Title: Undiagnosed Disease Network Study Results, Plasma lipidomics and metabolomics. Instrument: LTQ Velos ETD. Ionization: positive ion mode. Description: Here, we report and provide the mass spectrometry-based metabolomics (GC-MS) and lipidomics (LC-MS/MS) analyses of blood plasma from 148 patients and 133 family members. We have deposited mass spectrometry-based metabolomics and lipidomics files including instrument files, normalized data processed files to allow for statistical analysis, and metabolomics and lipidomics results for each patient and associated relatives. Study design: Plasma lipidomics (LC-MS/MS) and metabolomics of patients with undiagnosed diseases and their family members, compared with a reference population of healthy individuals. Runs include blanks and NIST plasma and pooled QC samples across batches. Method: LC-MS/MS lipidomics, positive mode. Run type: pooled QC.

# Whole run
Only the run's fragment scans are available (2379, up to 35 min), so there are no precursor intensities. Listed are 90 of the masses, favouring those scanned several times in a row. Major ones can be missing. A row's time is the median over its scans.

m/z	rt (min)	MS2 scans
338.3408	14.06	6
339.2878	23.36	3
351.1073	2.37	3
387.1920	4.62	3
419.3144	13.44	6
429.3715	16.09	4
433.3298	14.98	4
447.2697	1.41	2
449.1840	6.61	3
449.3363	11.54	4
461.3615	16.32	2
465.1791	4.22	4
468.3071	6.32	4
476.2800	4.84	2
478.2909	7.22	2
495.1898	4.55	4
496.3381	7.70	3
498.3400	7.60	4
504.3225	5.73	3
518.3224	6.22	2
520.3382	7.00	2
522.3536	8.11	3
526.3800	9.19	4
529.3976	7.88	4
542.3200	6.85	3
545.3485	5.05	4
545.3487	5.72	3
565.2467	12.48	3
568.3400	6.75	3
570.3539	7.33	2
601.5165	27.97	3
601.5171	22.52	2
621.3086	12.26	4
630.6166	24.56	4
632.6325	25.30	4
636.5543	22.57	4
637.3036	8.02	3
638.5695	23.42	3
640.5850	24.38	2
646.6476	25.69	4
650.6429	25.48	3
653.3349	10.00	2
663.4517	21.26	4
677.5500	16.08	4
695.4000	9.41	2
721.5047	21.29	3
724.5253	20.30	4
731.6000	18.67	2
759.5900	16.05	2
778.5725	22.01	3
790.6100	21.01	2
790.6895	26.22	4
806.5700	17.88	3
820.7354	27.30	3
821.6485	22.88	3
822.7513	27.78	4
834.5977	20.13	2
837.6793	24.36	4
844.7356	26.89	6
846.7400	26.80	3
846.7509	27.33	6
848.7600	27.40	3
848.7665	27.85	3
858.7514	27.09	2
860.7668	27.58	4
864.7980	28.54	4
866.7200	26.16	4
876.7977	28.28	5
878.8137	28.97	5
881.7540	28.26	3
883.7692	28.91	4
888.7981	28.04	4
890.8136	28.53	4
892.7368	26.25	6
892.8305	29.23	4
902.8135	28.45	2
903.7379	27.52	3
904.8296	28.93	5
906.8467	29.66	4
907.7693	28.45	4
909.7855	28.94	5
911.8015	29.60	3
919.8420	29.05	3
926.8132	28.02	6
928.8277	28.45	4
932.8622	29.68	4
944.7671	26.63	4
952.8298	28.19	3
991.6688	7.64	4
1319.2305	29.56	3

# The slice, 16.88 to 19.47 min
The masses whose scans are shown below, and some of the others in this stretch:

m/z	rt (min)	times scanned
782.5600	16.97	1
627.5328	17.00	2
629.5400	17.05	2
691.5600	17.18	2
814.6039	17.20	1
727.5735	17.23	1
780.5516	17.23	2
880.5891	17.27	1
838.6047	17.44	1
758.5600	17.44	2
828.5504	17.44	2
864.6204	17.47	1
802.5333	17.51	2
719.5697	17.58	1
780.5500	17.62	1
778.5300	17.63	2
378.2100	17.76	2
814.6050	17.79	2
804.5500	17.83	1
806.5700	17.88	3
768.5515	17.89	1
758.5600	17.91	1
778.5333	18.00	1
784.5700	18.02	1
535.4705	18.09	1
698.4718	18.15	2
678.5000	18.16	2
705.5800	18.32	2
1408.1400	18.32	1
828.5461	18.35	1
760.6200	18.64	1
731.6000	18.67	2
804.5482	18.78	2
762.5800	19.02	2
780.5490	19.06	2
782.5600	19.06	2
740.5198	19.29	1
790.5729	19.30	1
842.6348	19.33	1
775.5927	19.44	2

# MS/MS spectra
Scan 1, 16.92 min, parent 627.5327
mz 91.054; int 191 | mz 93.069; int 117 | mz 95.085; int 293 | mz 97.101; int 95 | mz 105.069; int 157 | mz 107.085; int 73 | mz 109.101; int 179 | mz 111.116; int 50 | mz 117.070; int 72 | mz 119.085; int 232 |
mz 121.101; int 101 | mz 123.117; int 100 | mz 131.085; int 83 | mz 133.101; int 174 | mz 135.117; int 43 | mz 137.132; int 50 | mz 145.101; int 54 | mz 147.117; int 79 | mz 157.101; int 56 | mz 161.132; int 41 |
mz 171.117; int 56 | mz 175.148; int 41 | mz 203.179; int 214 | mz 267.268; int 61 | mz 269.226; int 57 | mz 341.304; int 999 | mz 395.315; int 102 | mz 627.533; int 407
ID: Best ion formula, uncertain: C41H71O4+.
Annotated peaks:
m/z 91.054 C7H7+
m/z 93.069 C7H9+
m/z 95.085 C7H11+
m/z 97.101 C7H13+
m/z 105.069 C8H9+
m/z 107.085 C8H11+
m/z 109.101 C8H13+
m/z 111.116 C8H15+
m/z 117.070 C9H9+
m/z 119.085 C9H11+
m/z 121.101 C9H13+
m/z 123.117 C9H15+
m/z 131.085 C10H11+
m/z 133.101 C10H13+
m/z 135.117 C10H15+
m/z 137.132 C10H17+
m/z 145.101 C11H13+
m/z 147.117 C11H15+
m/z 157.101 C12H13+
m/z 161.132 C12H17+
m/z 171.117 C13H15+
m/z 175.148 C13H19+
m/z 203.179 C15H23+
m/z 267.268 C18H35O+
m/z 269.226 C20H29+
m/z 341.304 C21H41O3+
m/z 395.315 C24H43O4+
m/z 627.533 C41H71O4+ (precursor)

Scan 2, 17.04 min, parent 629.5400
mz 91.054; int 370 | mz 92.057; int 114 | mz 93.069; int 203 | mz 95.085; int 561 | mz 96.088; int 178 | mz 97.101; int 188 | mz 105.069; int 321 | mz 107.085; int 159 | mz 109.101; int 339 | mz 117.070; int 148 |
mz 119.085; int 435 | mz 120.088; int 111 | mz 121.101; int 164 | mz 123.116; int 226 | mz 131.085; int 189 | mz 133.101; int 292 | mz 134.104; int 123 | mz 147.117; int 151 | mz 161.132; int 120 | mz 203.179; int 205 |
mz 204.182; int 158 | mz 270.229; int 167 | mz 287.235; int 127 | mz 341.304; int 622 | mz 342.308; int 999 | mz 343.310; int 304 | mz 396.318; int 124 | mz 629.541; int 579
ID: Best ion formula, uncertain: C41H71O4+. The selected precursor is its M+2 isotope peak. Confidence 0.68.

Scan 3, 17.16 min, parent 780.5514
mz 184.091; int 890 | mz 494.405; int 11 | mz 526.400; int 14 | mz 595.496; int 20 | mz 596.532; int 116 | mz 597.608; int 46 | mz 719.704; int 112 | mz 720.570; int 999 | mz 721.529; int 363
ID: Likely the lipid PC 36:5 (C44H78NO8P, [M+H]+). Much of the strong signal is not assigned to this ion.

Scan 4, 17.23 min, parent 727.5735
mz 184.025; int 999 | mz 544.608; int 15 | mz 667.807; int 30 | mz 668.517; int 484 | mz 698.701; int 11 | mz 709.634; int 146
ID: C41H80N2O6P+; most likely C41H79N2O6P as [M+H]+. No structure assigned. This scan alone may not settle the call. Confidence 0.76.

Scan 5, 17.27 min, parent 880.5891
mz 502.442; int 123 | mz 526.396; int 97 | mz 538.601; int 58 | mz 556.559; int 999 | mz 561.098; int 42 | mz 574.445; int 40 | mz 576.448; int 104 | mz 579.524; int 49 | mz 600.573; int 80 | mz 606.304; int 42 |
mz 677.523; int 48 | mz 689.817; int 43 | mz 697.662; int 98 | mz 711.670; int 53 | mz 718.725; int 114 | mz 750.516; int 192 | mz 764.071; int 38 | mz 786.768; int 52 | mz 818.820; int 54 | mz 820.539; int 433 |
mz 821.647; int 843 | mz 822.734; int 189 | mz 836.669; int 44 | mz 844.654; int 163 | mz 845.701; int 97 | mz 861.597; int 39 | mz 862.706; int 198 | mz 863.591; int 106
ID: Best ion formula, uncertain: C45H87NO13P+. This scan alone may not settle the call.

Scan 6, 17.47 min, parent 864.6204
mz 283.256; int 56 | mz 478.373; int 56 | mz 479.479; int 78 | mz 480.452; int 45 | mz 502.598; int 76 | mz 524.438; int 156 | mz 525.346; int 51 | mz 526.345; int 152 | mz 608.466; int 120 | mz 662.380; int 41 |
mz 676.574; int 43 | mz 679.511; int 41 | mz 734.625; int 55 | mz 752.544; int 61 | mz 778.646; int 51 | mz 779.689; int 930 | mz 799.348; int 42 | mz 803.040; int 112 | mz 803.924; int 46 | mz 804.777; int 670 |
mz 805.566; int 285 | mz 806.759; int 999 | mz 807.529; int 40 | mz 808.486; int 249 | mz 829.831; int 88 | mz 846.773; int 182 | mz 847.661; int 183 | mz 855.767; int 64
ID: Best ion formula, uncertain: C46H90NO11S+. This scan alone may not settle the call. Much of the strong signal is not assigned to this ion.

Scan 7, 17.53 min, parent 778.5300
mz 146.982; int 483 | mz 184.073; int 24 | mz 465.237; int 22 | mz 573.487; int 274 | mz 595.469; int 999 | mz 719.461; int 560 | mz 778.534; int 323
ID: Best ion formula, uncertain: C42H78NNaO8P+. Confidence 0.51.
Annotated peaks:
m/z 146.982 C2H5NaO4P+
m/z 573.487 C37H65O4+
m/z 719.461 C39H69NaO8P+ loss of C3H9N
m/z 778.534 C42H78NNaO8P+ (precursor)

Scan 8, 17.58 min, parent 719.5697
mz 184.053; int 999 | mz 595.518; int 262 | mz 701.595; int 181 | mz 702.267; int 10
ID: Best ion formula, uncertain: C39H80N2O7P+. This scan alone may not settle the call.

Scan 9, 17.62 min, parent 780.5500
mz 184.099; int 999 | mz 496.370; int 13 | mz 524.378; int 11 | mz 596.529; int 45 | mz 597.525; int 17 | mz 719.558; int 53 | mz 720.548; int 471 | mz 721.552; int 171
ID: Best ion formula, uncertain: C44H79NO8P+. This scan alone may not settle the call. Much of the strong signal is not assigned to this ion.

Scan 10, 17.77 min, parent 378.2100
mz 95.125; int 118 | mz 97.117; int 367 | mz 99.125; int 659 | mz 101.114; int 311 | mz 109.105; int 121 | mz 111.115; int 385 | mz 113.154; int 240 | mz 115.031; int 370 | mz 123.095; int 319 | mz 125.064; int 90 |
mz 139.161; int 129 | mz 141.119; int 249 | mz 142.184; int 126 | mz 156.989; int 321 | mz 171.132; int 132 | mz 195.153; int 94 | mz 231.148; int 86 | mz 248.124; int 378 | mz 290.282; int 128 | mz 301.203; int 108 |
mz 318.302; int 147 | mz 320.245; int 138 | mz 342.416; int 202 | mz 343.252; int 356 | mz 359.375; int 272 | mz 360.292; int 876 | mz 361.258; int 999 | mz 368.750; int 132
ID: No confident formula. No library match.

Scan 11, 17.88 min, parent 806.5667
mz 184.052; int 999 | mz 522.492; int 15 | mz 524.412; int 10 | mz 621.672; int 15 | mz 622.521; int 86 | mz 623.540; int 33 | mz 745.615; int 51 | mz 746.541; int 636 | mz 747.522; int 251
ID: Best ion formula, uncertain: C46H81NO8P+. Confidence 0.65.

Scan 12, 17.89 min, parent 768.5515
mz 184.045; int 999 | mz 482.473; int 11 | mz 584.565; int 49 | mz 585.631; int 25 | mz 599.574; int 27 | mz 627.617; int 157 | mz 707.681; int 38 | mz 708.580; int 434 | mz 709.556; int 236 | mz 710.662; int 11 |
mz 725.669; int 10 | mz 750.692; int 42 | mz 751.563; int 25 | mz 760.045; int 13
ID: Best ion formula, uncertain: C43H79NO8P+. This scan alone may not settle the call.

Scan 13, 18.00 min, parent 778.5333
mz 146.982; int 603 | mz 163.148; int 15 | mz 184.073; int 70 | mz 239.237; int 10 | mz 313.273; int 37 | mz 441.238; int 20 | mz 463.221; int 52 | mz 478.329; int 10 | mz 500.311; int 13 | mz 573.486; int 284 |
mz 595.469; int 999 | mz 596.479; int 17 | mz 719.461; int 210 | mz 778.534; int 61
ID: Best ion formula, uncertain: C42H78NNaO8P+. Confidence 0.51.
Annotated peaks:
m/z 146.982 C2H5NaO4P+
m/z 463.221 C23H37NaO6P+
m/z 573.486 C37H65O4+
m/z 719.461 C39H69NaO8P+ loss of C3H9N
m/z 778.534 C42H78NNaO8P+ (precursor)

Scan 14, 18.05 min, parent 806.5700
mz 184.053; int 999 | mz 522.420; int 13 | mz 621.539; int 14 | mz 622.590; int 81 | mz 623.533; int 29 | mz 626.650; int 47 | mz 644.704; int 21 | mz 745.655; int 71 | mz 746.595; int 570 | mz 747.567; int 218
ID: Best ion formula, uncertain: C46H81NO8P+.

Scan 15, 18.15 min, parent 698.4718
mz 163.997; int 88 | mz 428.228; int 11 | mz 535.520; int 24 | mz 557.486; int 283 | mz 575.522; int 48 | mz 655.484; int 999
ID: Composition C36H70NNaO8P+; not identified further. This scan alone may not settle the call. Much of the strong signal is not assigned to this ion.

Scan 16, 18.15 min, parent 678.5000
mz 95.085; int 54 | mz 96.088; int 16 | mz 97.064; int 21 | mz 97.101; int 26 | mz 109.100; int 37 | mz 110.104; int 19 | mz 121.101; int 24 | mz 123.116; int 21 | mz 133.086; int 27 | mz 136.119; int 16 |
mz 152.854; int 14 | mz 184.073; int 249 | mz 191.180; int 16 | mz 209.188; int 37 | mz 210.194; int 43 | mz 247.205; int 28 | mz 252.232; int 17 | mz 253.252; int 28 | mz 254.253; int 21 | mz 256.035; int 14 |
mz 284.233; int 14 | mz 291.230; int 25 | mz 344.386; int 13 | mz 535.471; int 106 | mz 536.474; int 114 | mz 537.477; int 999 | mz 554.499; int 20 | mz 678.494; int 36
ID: Best ion formula, uncertain: C44H69ClNO2+. This scan alone may not settle the call.

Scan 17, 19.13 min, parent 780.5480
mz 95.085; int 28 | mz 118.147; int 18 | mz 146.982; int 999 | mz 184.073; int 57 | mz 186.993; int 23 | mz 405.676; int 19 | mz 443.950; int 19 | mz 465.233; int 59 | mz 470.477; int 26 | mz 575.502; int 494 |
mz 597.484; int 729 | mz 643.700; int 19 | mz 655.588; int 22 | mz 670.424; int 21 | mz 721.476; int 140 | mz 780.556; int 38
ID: C42H80NNaO8P+; most likely C42H80NO8P as [M+Na]+. No structure assigned. Confidence 0.83.
Annotated peaks:
m/z 146.982 C2H5NaO4P+
m/z 575.502 C37H67O4+
m/z 721.476 C39H71NaO8P+ loss of C3H9N
m/z 780.556 C42H80NNaO8P+ (precursor)

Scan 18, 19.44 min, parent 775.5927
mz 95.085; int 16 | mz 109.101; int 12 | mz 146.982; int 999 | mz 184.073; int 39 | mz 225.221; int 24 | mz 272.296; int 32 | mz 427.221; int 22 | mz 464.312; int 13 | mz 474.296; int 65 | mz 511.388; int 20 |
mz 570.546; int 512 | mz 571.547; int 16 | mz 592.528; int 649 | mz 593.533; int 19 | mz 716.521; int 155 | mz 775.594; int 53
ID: Best ion formula, uncertain: C42H84N2O8P+. This scan alone may not settle the call. Confidence 0.77.
Annotated peaks:
m/z 474.296 C24H45NO6P+
m/z 592.528 C37H70NO4+
m/z 716.521 C39H75NO8P+ loss of C3H9N
m/z 775.594 C42H84N2O8P+ (precursor)

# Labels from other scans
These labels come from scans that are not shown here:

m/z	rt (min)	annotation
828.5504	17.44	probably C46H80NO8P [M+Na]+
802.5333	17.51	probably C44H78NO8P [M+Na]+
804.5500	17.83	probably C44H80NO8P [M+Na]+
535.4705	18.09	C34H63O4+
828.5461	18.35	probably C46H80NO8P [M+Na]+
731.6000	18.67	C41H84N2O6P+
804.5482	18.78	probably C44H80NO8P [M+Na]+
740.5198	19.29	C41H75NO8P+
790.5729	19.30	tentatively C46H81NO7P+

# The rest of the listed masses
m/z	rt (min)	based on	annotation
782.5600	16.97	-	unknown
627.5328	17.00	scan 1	tentatively C41H71O4+
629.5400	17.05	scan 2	perhaps an isotope peak of C41H71O4+
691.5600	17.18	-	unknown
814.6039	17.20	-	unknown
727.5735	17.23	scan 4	probably C41H79N2O6P [M+H]+
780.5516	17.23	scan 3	likely PC 36:5, C44H78NO8P [M+H]+ (the spectrum may be mixed)
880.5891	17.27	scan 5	tentatively C45H87NO13P+
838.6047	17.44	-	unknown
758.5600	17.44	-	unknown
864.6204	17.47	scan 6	tentatively C46H90NO11S+ (the spectrum may be mixed)
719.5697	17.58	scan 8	tentatively C39H80N2O7P+
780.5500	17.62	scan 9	tentatively C44H79NO8P+ (the spectrum may be mixed)
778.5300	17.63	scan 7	tentatively C42H78NNaO8P+
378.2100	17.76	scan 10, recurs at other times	unknown (perhaps background, or a peak's tail)
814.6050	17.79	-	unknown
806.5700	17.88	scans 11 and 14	tentatively C46H81NO8P+
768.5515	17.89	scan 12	tentatively C43H79NO8P+
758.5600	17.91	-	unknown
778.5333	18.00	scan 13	tentatively C42H78NNaO8P+
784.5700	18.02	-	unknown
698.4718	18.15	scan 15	probably C36H70NNaO8P+ (the spectrum may be mixed)
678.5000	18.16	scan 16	tentatively C44H69ClNO2+
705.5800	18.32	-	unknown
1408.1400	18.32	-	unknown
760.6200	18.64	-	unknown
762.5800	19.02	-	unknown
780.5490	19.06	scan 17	probably C42H80NO8P [M+Na]+
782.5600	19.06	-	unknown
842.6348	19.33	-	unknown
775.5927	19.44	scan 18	tentatively C42H84N2O8P+